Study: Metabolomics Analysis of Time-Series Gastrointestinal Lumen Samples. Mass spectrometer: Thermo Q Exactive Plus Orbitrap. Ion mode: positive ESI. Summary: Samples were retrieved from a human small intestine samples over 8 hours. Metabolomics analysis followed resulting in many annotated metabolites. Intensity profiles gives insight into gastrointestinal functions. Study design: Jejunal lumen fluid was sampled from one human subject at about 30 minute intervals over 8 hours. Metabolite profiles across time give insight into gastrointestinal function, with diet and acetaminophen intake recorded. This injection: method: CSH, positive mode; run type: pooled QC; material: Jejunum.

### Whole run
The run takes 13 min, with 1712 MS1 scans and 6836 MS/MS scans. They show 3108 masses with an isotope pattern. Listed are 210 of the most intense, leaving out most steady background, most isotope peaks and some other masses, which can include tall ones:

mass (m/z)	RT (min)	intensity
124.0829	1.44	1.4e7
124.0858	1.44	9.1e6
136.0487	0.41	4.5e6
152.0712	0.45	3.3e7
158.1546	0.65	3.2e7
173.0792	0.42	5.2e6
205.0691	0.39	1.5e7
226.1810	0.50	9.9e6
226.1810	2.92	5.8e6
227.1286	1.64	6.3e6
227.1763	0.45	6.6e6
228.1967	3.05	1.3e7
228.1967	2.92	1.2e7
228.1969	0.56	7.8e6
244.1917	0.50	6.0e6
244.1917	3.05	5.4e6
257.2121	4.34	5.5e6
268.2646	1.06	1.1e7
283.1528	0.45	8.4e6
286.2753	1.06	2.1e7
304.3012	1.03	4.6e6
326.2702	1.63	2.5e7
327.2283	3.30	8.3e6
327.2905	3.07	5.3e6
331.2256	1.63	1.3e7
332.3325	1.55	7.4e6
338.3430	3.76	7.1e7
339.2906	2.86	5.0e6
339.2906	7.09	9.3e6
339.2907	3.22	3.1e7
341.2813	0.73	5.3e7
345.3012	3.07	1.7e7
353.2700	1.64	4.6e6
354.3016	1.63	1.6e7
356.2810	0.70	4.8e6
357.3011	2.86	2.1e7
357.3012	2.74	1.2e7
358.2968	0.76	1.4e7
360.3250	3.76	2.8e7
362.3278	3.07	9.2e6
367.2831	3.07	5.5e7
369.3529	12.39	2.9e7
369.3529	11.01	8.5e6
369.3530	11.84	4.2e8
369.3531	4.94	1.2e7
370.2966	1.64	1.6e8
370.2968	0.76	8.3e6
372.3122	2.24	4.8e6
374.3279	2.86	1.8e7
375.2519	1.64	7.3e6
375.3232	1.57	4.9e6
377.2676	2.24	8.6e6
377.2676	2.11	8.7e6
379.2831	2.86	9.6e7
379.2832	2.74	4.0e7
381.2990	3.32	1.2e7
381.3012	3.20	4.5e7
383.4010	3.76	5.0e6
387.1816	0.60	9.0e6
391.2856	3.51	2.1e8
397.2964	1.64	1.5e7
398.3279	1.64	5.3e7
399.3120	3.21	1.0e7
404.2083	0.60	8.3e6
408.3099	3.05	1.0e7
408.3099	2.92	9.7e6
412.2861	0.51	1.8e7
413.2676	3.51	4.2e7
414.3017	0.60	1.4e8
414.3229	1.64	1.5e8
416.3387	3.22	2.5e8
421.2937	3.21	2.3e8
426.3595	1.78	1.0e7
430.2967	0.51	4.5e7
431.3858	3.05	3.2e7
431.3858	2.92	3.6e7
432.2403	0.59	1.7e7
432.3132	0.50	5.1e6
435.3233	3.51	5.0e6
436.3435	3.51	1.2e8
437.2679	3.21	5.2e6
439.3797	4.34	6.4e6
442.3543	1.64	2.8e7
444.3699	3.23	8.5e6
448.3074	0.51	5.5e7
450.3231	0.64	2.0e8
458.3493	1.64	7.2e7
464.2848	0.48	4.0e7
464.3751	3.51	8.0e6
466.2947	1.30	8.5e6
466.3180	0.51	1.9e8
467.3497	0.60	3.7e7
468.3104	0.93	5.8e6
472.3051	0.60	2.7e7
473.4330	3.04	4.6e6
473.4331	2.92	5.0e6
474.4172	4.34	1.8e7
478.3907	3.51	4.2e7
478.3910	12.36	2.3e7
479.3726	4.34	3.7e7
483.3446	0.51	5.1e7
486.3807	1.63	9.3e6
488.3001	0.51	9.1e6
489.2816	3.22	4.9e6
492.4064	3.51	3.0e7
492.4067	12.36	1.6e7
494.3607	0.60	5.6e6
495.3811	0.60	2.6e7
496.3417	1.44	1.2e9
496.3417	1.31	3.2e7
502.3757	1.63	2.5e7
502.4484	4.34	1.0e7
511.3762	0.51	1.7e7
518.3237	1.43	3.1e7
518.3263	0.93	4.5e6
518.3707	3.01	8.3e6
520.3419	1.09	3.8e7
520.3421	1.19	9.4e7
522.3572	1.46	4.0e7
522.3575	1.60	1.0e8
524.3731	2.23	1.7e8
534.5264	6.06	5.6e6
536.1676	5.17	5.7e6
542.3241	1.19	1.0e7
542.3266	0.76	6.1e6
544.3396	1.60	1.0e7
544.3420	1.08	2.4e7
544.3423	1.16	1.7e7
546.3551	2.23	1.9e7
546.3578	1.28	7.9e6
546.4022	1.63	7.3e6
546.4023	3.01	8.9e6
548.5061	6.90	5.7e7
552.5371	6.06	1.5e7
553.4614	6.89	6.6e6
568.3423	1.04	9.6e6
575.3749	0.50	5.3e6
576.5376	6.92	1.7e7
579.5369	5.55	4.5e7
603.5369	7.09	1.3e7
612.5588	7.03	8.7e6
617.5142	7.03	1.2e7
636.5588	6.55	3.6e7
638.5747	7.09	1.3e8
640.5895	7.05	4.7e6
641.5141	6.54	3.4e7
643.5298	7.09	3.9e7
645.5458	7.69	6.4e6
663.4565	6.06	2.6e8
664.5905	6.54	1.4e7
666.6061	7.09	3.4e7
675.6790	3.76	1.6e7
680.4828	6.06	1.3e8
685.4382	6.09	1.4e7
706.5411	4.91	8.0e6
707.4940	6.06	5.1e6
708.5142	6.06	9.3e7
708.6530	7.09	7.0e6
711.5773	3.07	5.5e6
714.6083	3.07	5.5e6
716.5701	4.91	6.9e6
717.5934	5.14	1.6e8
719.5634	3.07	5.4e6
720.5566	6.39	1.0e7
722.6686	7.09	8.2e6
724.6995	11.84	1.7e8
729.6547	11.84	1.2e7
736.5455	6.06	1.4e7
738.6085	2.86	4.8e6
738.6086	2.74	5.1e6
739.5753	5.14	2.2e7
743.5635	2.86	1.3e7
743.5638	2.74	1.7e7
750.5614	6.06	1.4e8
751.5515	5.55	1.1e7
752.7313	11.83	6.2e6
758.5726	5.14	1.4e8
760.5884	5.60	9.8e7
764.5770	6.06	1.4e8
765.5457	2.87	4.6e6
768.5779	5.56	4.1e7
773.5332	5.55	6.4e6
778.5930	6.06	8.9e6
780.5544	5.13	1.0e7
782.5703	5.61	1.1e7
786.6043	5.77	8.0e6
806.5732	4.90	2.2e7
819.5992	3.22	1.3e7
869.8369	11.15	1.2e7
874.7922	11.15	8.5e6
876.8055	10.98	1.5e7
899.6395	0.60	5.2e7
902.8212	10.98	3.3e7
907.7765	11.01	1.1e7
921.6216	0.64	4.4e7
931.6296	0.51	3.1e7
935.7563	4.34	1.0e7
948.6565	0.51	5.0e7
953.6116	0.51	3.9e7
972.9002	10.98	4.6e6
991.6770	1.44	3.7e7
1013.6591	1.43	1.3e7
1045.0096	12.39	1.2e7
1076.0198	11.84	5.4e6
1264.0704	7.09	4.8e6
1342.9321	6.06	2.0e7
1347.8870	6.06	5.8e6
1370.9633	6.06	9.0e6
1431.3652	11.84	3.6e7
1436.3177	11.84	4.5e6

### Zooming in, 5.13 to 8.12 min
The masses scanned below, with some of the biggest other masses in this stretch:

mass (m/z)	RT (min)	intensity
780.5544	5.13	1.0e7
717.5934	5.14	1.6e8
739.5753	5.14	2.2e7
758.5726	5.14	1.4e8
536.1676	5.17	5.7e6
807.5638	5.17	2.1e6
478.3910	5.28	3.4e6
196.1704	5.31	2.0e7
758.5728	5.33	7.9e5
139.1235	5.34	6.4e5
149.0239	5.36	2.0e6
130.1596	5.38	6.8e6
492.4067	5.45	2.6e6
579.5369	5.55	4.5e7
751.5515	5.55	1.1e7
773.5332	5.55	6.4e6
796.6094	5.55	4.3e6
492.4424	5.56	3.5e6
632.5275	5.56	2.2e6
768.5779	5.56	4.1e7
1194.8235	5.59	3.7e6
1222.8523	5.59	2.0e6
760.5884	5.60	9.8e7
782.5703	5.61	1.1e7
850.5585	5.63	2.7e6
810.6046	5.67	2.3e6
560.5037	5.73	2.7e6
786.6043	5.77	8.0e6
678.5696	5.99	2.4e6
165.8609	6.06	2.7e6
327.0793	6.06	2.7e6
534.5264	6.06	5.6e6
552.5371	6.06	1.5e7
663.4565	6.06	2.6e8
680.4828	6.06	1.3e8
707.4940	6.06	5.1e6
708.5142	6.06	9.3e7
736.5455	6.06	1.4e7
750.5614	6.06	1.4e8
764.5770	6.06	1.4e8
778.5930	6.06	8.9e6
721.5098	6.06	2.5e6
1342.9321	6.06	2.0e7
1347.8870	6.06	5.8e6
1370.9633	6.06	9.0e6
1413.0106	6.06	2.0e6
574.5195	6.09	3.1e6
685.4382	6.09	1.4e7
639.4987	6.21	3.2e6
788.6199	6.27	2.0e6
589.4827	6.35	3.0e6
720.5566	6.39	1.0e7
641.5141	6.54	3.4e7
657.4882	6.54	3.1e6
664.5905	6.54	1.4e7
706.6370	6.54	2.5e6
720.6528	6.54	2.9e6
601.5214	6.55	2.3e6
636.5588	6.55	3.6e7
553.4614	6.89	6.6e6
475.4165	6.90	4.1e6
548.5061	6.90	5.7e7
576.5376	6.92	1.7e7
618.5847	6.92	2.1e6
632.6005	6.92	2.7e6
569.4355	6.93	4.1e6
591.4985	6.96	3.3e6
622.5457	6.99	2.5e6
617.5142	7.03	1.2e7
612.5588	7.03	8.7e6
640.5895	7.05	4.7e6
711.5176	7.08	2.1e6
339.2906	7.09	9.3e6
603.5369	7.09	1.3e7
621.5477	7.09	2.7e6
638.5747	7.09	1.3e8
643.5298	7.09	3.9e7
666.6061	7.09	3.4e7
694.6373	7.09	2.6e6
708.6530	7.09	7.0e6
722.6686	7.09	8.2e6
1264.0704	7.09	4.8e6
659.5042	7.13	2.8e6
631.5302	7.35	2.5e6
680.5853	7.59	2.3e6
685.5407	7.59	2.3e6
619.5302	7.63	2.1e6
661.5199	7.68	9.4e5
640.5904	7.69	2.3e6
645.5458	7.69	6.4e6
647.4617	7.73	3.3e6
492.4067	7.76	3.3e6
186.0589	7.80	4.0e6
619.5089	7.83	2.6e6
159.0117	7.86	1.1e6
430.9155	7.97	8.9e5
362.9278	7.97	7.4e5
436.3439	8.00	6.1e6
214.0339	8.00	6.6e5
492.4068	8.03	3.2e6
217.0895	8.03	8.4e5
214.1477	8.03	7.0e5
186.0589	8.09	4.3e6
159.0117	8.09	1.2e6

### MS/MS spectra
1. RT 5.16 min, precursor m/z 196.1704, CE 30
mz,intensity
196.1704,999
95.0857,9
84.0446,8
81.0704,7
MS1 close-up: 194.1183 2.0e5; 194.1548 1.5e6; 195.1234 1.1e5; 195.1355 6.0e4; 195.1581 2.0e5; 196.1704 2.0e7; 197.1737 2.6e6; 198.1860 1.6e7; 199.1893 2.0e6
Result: Composition C12H22NO+; not identified further. (p = 1.00).
Peak formulas, by exact mass:
- m/z 81.0704 C6H9+
- m/z 84.0446 C4H6NO+
- m/z 95.0857 C7H11+
- m/z 196.1704 precursor

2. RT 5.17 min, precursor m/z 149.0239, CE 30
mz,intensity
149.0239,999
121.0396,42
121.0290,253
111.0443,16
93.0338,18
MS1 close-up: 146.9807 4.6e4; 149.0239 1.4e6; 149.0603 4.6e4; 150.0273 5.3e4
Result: Composition C8H5O3+; not identified further. Possibly formed in the source. (p = 1.00).
Peak formulas, by exact mass:
- m/z 93.0338 C6H5O+
- m/z 121.0290 C7H5O2+
- m/z 149.0239 precursor

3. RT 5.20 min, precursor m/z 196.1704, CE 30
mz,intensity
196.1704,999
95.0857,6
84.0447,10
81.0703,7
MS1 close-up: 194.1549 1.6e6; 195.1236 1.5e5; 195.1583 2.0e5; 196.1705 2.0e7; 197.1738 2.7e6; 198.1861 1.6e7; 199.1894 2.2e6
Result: Composition C12H22NO+; not identified further. (p = 1.00).
Peak formulas, by exact mass:
- m/z 81.0703 C6H9+
- m/z 84.0447 C4H6NO+
- m/z 95.0857 C7H11+
- m/z 196.1704 precursor

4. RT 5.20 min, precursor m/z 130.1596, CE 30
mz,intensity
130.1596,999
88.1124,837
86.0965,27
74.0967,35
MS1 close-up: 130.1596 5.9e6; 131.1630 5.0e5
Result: Composition C8H20N+; not identified further. (p = 1.00). Class: Organonitrogen compounds.
Peak formulas, by exact mass:
- m/z 74.0967 C4H12N+
- m/z 88.1124 C5H14N+
- m/z 130.1596 precursor

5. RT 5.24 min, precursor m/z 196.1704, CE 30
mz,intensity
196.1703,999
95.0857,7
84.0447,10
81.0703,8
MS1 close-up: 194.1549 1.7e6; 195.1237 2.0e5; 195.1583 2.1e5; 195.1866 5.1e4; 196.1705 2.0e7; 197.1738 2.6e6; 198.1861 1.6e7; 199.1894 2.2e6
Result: Composition C12H22NO+; not identified further. (p = 1.00).
Peak formulas, by exact mass:
- m/z 81.0703 C6H9+
- m/z 84.0447 C4H6NO+
- m/z 95.0857 C7H11+
- m/z 196.1703 precursor

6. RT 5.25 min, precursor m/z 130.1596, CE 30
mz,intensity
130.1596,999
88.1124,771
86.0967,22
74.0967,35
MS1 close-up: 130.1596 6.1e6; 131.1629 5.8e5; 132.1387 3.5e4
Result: Composition C8H20N+; not identified further. (p = 1.00). Class: Organonitrogen compounds.
Peak formulas, by exact mass:
- m/z 74.0967 C4H12N+
- m/z 88.1124 C5H14N+
- m/z 130.1596 precursor

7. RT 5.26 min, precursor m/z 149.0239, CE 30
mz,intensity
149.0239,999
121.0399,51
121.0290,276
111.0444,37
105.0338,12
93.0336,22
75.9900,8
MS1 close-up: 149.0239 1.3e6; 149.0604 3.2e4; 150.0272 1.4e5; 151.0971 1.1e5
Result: Composition C8H5O3+; not identified further. Possibly formed in the source. (p = 1.00).
Peak formulas, by exact mass:
- m/z 93.0336 C6H5O+
- m/z 105.0338 C7H5O+
- m/z 121.0290 C7H5O2+
- m/z 149.0239 precursor

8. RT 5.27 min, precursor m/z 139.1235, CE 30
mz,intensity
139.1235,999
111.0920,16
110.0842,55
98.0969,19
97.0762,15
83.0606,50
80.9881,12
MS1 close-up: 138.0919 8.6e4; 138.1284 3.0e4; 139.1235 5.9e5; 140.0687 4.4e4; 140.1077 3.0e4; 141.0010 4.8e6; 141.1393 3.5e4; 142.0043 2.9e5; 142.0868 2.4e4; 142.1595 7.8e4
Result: Composition C8H15N2+; not identified further. (p = 0.99).
Peak formulas, by exact mass:
- m/z 83.0606 C4H7N2+
- m/z 97.0762 C5H9N2+
- m/z 98.0969 C6H12N+
- m/z 111.0920 C6H11N2+
- m/z 139.1235 precursor

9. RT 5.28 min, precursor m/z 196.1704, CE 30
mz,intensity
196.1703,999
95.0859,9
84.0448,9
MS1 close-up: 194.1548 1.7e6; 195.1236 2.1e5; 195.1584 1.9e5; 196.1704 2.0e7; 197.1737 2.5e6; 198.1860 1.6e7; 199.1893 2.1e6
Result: Composition C12H22NO+; not identified further. (p = 0.99).
Peak formulas, by exact mass:
- m/z 84.0448 C4H6NO+
- m/z 95.0859 C7H11+
- m/z 196.1703 precursor

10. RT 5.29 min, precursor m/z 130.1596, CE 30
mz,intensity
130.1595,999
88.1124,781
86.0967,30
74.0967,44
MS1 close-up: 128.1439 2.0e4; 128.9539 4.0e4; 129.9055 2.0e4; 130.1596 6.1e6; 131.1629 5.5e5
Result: Composition C8H20N+; not identified further. (p = 1.00).
Peak formulas, by exact mass:
- m/z 74.0967 C4H12N+
- m/z 88.1124 C5H14N+
- m/z 130.1595 precursor

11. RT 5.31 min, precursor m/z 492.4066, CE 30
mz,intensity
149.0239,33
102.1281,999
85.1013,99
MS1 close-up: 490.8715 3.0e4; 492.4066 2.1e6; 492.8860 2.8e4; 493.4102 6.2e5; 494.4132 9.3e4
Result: Tentative composition C30H54NO4+. (p = 0.81).
Peak formulas, by exact mass:
- m/z 85.1013 C6H13+

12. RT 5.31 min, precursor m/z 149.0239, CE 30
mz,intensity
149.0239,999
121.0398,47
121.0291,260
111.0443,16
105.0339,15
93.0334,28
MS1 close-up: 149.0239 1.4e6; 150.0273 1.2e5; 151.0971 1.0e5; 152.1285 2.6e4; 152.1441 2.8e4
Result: Composition C8H5O3+; not identified further. Possibly formed in the source. (p = 1.00).
Peak formulas, by exact mass:
- m/z 93.0334 C6H5O+
- m/z 105.0339 C7H5O+
- m/z 121.0291 C7H5O2+
- m/z 149.0239 precursor

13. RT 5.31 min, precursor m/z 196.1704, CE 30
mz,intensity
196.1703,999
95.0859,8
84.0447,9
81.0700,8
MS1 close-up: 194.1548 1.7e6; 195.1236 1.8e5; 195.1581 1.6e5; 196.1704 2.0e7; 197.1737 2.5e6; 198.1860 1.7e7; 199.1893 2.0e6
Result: Composition C12H22NO+; not identified further. (p = 1.00).
Peak formulas, by exact mass:
- m/z 81.0700 C6H9+
- m/z 84.0447 C4H6NO+
- m/z 95.0859 C7H11+
- m/z 196.1703 precursor

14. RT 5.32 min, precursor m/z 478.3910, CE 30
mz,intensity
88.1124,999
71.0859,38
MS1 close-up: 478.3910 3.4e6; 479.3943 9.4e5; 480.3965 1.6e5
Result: Composition C29H52NO4+; not identified further. (p = 0.92). Class: Steroids and steroid derivatives.
Peak formulas, by exact mass:
- m/z 88.1124 C5H14N+

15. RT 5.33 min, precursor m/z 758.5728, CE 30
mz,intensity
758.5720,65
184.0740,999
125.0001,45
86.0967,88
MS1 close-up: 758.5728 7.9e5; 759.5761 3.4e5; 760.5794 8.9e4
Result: [M+H]+ of PC 34:2, C42H80NO8P. (p = 0.99).
Peak formulas, by exact mass:
- m/z 86.0967 C5H12N+
- m/z 125.0001 C2H6O4P+
- m/z 184.0740 C5H15NO4P+
- m/z 758.5720 precursor

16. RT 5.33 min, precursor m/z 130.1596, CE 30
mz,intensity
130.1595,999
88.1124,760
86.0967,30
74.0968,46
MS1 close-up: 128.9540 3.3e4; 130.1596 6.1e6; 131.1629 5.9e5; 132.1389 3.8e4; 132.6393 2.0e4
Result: Composition C8H20N+; not identified further. (p = 1.00). Class: Organonitrogen compounds.
Peak formulas, by exact mass:
- m/z 74.0968 C4H12N+
- m/z 88.1124 C5H14N+
- m/z 130.1595 precursor

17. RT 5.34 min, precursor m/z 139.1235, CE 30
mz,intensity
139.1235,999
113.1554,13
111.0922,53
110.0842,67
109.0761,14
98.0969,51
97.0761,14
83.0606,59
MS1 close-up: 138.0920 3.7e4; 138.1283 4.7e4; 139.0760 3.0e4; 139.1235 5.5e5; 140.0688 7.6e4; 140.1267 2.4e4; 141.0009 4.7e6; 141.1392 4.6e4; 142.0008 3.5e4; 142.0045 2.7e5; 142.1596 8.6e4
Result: Composition C8H15N2+; not identified further. (p = 0.99).
Peak formulas, by exact mass:
- m/z 83.0606 C4H7N2+
- m/z 97.0761 C5H9N2+
- m/z 98.0969 C6H12N+
- m/z 109.0761 C6H9N2+
- m/z 111.0922 C6H11N2+
- m/z 139.1235 precursor

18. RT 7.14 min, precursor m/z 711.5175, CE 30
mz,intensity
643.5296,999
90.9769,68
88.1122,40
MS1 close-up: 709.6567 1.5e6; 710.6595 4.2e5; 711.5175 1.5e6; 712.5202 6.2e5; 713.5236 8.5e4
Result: Tentative formulas, best first: C39H71N2O9+ 0.21. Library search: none.

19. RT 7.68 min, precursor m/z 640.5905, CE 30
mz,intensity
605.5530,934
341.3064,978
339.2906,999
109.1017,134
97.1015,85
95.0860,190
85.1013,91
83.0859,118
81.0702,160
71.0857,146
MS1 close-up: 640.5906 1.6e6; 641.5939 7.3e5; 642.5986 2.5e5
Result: [M+NH4]+ of DG 18:0_18:1, C39H74O5 (rule-based lipid annotation). Chain lengths come from the fragments; sn-positions and double-bond positions are open.
Peak formulas, by exact mass:
- m/z 71.0857 C5H11+
- m/z 81.0702 C6H9+
- m/z 83.0859 C6H11+
- m/z 85.1013 C6H13+
- m/z 95.0860 C7H11+
- m/z 97.1015 C7H13+
- m/z 109.1017 C8H13+
- m/z 339.2906 C21H39O3+
- m/z 341.3064 C21H41O3+
- m/z 605.5530 C39H73O4+

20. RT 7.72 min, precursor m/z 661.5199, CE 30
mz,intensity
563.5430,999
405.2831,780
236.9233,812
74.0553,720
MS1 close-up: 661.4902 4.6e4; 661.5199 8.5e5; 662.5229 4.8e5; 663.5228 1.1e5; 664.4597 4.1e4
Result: Comes out with scan 19, and together they fit one molecule, C39H74O5, as [M+NH4]+ there and [M+K]+ here. So this ion is probably C39H74KO5+.

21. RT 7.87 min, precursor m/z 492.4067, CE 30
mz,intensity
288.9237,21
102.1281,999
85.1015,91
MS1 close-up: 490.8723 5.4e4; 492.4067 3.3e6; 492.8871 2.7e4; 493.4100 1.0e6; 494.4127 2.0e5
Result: Tentative composition C30H54NO4+. (p = 0.81).
Peak formulas, by exact mass:
- m/z 85.1015 C6H13+

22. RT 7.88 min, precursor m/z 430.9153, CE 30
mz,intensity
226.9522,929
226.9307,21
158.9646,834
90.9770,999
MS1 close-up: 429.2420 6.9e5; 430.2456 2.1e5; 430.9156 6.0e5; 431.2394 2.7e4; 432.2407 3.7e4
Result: Likely salt cluster ion. (p = 0.84)

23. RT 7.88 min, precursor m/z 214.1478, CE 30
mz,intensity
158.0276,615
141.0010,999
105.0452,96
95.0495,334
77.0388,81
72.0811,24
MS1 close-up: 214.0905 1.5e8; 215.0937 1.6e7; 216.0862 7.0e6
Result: Formula: undetermined. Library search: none. The spectrum may be mixed.

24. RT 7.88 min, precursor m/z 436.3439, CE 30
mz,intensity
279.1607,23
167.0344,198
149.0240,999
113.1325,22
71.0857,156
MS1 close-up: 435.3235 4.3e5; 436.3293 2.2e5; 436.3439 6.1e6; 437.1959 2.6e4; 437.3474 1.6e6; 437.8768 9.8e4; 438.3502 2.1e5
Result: Ion C26H46NO4+, likely [M+NH4]+ of C26H42O4; structure open. (p = 0.93). Class: Benzene and substituted derivatives.
Peak formulas, by exact mass:
- m/z 71.0857 C5H11+
- m/z 149.0240 C8H5O3+
- m/z 167.0344 C8H7O4+
Structure candidates for C26H42O4 [M+NH4]+, most likely first:
- Dinonyl phthalate, CCCCCCCCCOC(=O)c1ccccc1C(=O)OCCCCCCCCC, p=11%
- Octyl decyl phthalate, CCCCCCCCCCOC(=O)c1ccccc1C(=O)OCCCCCCCC, p=5%
- 1-O-heptyl 2-O-undecyl benzene-1,2-dicarboxylate, CCCCCCCCCCCOC(=O)c1ccccc1C(=O)OCCCCCCC, p=4%
- bis(2-ethylheptyl) benzene-1,2-dicarboxylate, CCCCCC(CC)COC(=O)c1ccccc1C(=O)OCC(CC)CCCCC, p=3%
- something else, p=77%

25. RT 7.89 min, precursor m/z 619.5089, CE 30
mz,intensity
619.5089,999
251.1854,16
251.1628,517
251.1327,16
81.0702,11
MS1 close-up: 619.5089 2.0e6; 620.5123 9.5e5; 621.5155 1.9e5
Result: Tentative formulas, best first: C40H68NaO3+ 0.24. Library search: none.

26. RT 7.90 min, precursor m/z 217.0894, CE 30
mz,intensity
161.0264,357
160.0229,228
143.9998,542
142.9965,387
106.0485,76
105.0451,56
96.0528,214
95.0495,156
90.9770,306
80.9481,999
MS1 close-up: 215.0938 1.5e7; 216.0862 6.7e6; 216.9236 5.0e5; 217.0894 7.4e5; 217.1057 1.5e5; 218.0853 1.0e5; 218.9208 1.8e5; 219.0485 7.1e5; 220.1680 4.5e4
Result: Losses from the precursor: C4H8 to 161.0264. Low-mass fragments fit 95.0495 C6H7O+. Formula: undetermined. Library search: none.

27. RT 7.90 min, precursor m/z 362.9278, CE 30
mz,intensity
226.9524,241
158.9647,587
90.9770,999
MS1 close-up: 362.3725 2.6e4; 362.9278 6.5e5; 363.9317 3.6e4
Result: Likely salt cluster ion. (p = 0.80)

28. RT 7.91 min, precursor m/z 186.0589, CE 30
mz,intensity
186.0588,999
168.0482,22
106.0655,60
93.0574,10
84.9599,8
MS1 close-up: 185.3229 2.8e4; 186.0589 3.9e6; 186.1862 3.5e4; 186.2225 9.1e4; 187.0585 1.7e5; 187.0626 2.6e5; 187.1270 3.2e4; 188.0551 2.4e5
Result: Tentative composition C8H12NO2S+. This spectrum alone may not be enough to confirm it. (p = 0.83).
Peak formulas, by exact mass:
- m/z 93.0574 C6H7N+•
- m/z 106.0655 C7H8N+
- m/z 168.0482 C8H10NOS+
- m/z 186.0588 precursor

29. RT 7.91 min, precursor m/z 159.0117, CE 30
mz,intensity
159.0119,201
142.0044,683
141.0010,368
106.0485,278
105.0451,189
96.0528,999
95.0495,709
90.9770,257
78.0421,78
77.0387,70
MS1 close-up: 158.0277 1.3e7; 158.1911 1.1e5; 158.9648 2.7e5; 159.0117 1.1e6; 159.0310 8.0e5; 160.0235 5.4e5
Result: Composition C6H7O3S+; not identified further. Some main peaks are unassigned, so the spectrum may be mixed. The spectrum may be mixed.

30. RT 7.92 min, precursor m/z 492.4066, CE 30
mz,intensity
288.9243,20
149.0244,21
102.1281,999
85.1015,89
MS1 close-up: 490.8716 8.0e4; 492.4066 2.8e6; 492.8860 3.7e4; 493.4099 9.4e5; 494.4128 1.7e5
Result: Tentative composition C30H54NO4+. (p = 0.81).
Peak formulas, by exact mass:
- m/z 85.1015 C6H13+

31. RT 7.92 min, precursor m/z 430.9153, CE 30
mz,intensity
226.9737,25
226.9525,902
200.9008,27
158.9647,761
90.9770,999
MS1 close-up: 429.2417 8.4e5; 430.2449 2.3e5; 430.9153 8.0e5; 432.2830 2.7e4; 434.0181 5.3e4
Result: Likely salt cluster ion. (p = 0.84)

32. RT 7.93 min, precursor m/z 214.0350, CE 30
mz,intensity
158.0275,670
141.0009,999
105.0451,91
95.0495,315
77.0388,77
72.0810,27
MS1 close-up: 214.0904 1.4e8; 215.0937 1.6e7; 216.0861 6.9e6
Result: Formula: undetermined. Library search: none. The spectrum may be mixed.

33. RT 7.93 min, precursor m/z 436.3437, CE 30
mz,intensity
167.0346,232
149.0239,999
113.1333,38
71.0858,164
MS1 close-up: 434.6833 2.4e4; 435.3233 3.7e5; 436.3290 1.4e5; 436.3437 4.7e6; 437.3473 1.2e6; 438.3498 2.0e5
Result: Ion C26H46NO4+, likely [M+NH4]+ of C26H42O4; structure open. (p = 0.93). Class: Benzene and substituted derivatives.
Peak formulas, by exact mass:
- m/z 71.0858 C5H11+
- m/z 149.0239 C8H5O3+
- m/z 167.0346 C8H7O4+
Structure candidates for C26H42O4 [M+NH4]+, most likely first:
- Dinonyl phthalate, CCCCCCCCCOC(=O)c1ccccc1C(=O)OCCCCCCCCC, p=11%
- Octyl decyl phthalate, CCCCCCCCCCOC(=O)c1ccccc1C(=O)OCCCCCCCC, p=5%
- 1-O-heptyl 2-O-undecyl benzene-1,2-dicarboxylate, CCCCCCCCCCCOC(=O)c1ccccc1C(=O)OCCCCCCC, p=4%
- bis(2-ethylheptyl) benzene-1,2-dicarboxylate, CCCCCC(CC)COC(=O)c1ccccc1C(=O)OCC(CC)CCCCC, p=3%
- something else, p=77%

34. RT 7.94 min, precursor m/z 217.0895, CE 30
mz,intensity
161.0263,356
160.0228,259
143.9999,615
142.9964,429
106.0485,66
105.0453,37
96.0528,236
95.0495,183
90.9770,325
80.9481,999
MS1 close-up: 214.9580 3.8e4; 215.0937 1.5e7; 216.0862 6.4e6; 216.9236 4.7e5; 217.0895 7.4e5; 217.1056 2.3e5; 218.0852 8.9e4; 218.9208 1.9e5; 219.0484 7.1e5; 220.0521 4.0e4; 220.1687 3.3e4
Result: Losses from the precursor: C4H8 to 161.0263. Low-mass fragments fit 95.0495 C6H7O+. Formula: undetermined. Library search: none.

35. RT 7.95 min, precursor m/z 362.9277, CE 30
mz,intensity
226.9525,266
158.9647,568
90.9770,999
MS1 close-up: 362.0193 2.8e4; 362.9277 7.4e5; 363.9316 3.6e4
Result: Likely salt cluster ion. (p = 0.80)

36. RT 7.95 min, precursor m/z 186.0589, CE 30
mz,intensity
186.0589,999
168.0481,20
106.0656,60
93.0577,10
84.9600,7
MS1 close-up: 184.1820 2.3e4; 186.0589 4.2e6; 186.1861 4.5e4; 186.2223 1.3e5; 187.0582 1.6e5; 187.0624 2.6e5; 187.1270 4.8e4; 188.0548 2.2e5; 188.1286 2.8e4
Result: Tentative composition C8H12NO2S+. This spectrum alone may not be enough to confirm it. (p = 0.80).
Peak formulas, by exact mass:
- m/z 93.0577 C6H7N+•
- m/z 106.0656 C7H8N+
- m/z 168.0481 C8H10NOS+
- m/z 186.0589 precursor

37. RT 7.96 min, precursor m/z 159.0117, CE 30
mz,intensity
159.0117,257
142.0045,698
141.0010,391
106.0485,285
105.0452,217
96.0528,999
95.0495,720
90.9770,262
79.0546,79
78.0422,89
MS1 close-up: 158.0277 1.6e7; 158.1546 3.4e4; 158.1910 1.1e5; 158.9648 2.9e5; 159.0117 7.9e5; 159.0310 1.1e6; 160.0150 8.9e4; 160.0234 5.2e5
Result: Composition C6H7O3S+; not identified further. Some main peaks are unassigned, so the spectrum may be mixed. The spectrum may be mixed.

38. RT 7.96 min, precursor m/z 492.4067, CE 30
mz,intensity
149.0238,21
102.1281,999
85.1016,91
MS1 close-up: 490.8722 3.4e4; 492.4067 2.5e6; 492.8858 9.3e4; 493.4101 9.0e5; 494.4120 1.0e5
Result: Tentative composition C30H54NO4+. (p = 0.81).
Peak formulas, by exact mass:
- m/z 85.1016 C6H13+

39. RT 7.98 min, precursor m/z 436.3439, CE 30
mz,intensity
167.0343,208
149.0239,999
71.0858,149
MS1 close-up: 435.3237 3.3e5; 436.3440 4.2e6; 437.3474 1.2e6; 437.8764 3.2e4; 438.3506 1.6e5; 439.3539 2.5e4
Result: Ion C26H46NO4+, likely [M+NH4]+ of C26H42O4; structure open. (p = 0.93).
Peak formulas, by exact mass:
- m/z 71.0858 C5H11+
- m/z 149.0239 C8H5O3+
- m/z 167.0343 C8H7O4+
Structure candidates for C26H42O4 [M+NH4]+, most likely first:
- Dinonyl phthalate, CCCCCCCCCOC(=O)c1ccccc1C(=O)OCCCCCCCCC, p=11%
- Octyl decyl phthalate, CCCCCCCCCCOC(=O)c1ccccc1C(=O)OCCCCCCCC, p=5%
- 1-O-heptyl 2-O-undecyl benzene-1,2-dicarboxylate, CCCCCCCCCCCOC(=O)c1ccccc1C(=O)OCCCCCCC, p=4%
- bis(2-ethylheptyl) benzene-1,2-dicarboxylate, CCCCCC(CC)COC(=O)c1ccccc1C(=O)OCC(CC)CCCCC, p=3%
- something else, p=77%

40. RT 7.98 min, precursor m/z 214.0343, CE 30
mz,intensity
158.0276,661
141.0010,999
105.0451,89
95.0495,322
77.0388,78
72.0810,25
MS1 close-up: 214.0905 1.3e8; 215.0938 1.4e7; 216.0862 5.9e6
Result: Formula: undetermined. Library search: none. The spectrum may be mixed.

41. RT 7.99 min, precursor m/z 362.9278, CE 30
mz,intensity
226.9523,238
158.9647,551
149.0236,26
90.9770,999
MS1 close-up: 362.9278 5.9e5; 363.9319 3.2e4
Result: Likely salt cluster ion. (p = 0.94)

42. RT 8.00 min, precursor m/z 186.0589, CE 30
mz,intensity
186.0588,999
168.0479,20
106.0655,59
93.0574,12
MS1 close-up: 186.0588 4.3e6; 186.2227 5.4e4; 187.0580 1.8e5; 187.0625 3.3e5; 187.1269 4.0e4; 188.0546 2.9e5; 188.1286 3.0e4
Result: Tentative composition C8H12NO2S+. This spectrum alone may not be enough to confirm it. (p = 0.73).
Peak formulas, by exact mass:
- m/z 93.0574 C6H7N+•
- m/z 106.0655 C7H8N+
- m/z 168.0479 C8H10NOS+
- m/z 186.0588 precursor

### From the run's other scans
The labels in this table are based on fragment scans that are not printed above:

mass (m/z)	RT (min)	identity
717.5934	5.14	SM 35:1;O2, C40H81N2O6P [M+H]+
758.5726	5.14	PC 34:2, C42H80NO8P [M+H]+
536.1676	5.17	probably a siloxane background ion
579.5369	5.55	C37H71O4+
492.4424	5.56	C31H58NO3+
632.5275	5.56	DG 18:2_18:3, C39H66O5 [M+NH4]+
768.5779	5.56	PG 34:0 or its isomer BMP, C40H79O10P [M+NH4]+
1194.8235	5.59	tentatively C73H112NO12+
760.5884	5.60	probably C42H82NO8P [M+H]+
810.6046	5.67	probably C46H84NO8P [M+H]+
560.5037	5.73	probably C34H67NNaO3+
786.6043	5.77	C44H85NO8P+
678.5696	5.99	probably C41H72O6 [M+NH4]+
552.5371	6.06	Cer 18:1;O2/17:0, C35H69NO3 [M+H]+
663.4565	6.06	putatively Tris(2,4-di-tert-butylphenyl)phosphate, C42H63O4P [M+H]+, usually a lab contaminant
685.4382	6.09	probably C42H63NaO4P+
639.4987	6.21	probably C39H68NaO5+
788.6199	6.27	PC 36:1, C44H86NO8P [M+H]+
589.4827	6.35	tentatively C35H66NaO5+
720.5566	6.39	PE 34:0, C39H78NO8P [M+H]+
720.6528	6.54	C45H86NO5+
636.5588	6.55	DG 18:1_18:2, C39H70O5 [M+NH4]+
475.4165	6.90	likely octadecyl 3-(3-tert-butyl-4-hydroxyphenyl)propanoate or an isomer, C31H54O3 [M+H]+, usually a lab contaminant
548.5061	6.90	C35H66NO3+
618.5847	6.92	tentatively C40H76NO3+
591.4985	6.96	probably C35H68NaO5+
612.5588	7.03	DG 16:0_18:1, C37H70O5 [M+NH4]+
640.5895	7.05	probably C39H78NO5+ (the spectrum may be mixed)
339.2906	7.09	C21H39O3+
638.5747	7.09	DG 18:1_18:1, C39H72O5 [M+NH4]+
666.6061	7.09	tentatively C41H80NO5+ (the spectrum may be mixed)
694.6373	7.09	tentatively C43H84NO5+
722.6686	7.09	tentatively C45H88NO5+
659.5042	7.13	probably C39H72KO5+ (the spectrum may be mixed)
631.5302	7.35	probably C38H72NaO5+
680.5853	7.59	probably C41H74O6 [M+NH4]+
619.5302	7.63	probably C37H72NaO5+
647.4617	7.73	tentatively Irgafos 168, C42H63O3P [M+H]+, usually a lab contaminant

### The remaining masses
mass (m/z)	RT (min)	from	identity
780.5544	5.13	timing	probably [M+Na]+ of the molecule that gives 758.5726 (PC 34:2)
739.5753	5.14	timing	probably [M+Na]+ of the molecule that gives 717.5934 (SM 35:1;O2)
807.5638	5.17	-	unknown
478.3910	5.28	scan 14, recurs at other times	C29H52NO4+ (perhaps background, or a peak's tail)
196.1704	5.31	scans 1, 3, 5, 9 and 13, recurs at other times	C12H22NO+ (perhaps background, or a peak's tail)
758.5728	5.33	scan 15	PC 34:2, C42H80NO8P [M+H]+
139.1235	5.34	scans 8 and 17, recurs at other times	C8H15N2+ (perhaps background, or a peak's tail)
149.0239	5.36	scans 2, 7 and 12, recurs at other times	C8H5O3+ (perhaps background, or a peak's tail)
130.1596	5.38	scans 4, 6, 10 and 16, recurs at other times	C8H20N+ (perhaps background, or a peak's tail)
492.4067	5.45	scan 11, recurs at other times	tentatively C30H54NO4+ (perhaps background, or a peak's tail)
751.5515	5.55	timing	probably [M+H]+ of the molecule that gives 768.5779 (PG 34:0 or its isomer BMP)
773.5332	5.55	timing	probably [M+Na]+ of the molecule that gives 768.5779 (PG 34:0 or its isomer BMP)
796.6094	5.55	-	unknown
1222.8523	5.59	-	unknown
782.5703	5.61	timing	probably [M+Na]+ of the molecule that gives 760.5884 (C42H82NO8P)
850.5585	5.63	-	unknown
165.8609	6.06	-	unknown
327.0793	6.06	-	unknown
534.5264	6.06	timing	probably [M+H-H2O]+ of the molecule that gives 552.5371 (Cer 18:1;O2/17:0)
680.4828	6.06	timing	probably [M+NH4]+ of the molecule that gives 663.4565 (putatively Tris(2,4-di-tert-butylphenyl)phosphate), usually a lab contaminant
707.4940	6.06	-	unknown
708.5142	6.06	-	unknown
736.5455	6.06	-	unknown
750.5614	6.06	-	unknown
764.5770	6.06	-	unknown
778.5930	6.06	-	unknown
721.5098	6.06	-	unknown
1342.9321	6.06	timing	probably [2M+NH4]+ of the molecule that gives 663.4565 (putatively Tris(2,4-di-tert-butylphenyl)phosphate), usually a lab contaminant
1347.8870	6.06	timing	probably [2M+Na]+ of the molecule that gives 663.4565 (putatively Tris(2,4-di-tert-butylphenyl)phosphate), usually a lab contaminant
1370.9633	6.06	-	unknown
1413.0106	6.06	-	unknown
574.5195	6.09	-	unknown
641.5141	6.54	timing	probably [M+Na]+ of the molecule that gives 636.5588 (DG 18:1_18:2)
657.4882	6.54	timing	probably [M+K]+ of the molecule that gives 636.5588 (DG 18:1_18:2)
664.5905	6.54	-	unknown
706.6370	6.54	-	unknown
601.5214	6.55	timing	probably [M+H-H2O]+ of the molecule that gives 636.5588 (DG 18:1_18:2)
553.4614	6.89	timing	probably [M+Na]+ of the molecule that gives 548.5061 (C35H62O3)
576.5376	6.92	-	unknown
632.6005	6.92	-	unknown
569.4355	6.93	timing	probably [M+K]+ of the molecule that gives 548.5061 (C35H62O3)
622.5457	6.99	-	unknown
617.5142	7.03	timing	probably [M+Na]+ of the molecule that gives 612.5588 (DG 16:0_18:1)
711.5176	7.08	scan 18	unknown
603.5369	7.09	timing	probably [M+H-H2O]+ of the molecule that gives 638.5747 (DG 18:1_18:1)
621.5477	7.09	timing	probably [M+H]+ of the molecule that gives 638.5747 (DG 18:1_18:1)
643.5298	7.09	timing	probably [M+Na]+ of the molecule that gives 638.5747 (DG 18:1_18:1)
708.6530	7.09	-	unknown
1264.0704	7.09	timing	probably [2M+Na]+ of the molecule that gives 638.5747 (DG 18:1_18:1)
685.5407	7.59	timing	probably [M+Na]+ of the molecule that gives 680.5853 (C41H74O6)
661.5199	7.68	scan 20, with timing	probably [M+K]+ of the molecule that gives 640.5904 (DG 18:0_18:1)
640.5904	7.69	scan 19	DG 18:0_18:1, C39H74O5 [M+NH4]+
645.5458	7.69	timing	probably [M+Na]+ of the molecule that gives 640.5904 (DG 18:0_18:1)
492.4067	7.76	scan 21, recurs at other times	tentatively C30H54NO4+ (perhaps background, or a peak's tail)
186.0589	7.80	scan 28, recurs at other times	tentatively C8H12NO2S+ (perhaps background, or a peak's tail)
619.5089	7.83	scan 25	unknown
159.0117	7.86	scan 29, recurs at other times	probably C6H7O3S+ (the spectrum may be mixed) (perhaps background, or a peak's tail)
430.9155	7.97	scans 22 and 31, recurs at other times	probably a salt cluster ion (perhaps background, or a peak's tail)
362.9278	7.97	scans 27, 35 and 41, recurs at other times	probably a salt cluster ion (perhaps background, or a peak's tail)
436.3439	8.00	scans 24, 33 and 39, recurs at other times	probably C26H42O4 [M+NH4]+ (perhaps background, or a peak's tail)
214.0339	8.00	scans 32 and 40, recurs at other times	unknown (perhaps background, or a peak's tail)
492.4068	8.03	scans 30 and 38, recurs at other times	tentatively C30H54NO4+ (perhaps background, or a peak's tail)
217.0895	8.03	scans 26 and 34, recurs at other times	unknown (perhaps background, or a peak's tail)
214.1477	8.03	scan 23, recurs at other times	unknown (perhaps background, or a peak's tail)
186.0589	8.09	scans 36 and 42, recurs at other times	tentatively C8H12NO2S+ (perhaps background, or a peak's tail)
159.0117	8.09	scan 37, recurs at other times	probably C6H7O3S+ (the spectrum may be mixed) (perhaps background, or a peak's tail)

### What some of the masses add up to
- At 5.14 min, 2 masses probably come from one molecule, SM 35:1;O2 (C40H81N2O6P): 717.5934 [M+H]+ and 739.5753 [M+Na]+.
- At 5.14 min, 2 masses probably come from one molecule, PC 34:2 (C42H80NO8P): 758.5726 [M+H]+ and 780.5544 [M+Na]+.
- At 5.56 min, 3 masses probably come from one molecule, PG 34:0 or its isomer BMP (C40H79O10P): 768.5779 [M+NH4]+, 751.5515 [M+H]+ and 773.5332 [M+Na]+.
- At 5.60 min, 2 masses probably come from one molecule, C42H82NO8P: 760.5884 [M+H]+ and 782.5703 [M+Na]+.
- At 6.06 min, 4 masses probably come from one molecule, putatively Tris(2,4-di-tert-butylphenyl)phosphate (C42H63O4P), usually a lab contaminant: 663.4565 [M+H]+, 680.4828 [M+NH4]+, 1347.8870 [2M+Na]+ and 1342.9321 [2M+NH4]+.
- At 6.06 min, 2 masses probably come from one molecule, Cer 18:1;O2/17:0 (C35H69NO3): 552.5371 [M+H]+ and 534.5264 [M+H-H2O]+.
- At 6.55 min, 4 masses probably come from one molecule, DG 18:1_18:2 (C39H70O5): 636.5588 [M+NH4]+, 641.5141 [M+Na]+, 657.4882 [M+K]+ and 601.5214 [M+H-H2O]+.
- At 6.90 min, 3 masses probably come from one molecule, C35H62O3: 548.5061 [M+NH4]+, 553.4614 [M+Na]+ and 569.4355 [M+K]+.
- At 7.03 min, 2 masses probably come from one molecule, DG 16:0_18:1 (C37H70O5): 612.5588 [M+NH4]+ and 617.5142 [M+Na]+.
- At 7.09 min, 5 masses probably come from one molecule, DG 18:1_18:1 (C39H72O5): 638.5747 [M+NH4]+, 621.5477 [M+H]+, 643.5298 [M+Na]+, 603.5369 [M+H-H2O]+ and 1264.0704 [2M+Na]+.
- At 7.59 min, 2 masses probably come from one molecule, C41H74O6: 680.5853 [M+NH4]+ and 685.5407 [M+Na]+.
- At 7.69 min, 3 masses probably come from one molecule, DG 18:0_18:1 (C39H74O5): 640.5904 [M+NH4]+, 645.5458 [M+Na]+ and 661.5199 [M+K]+.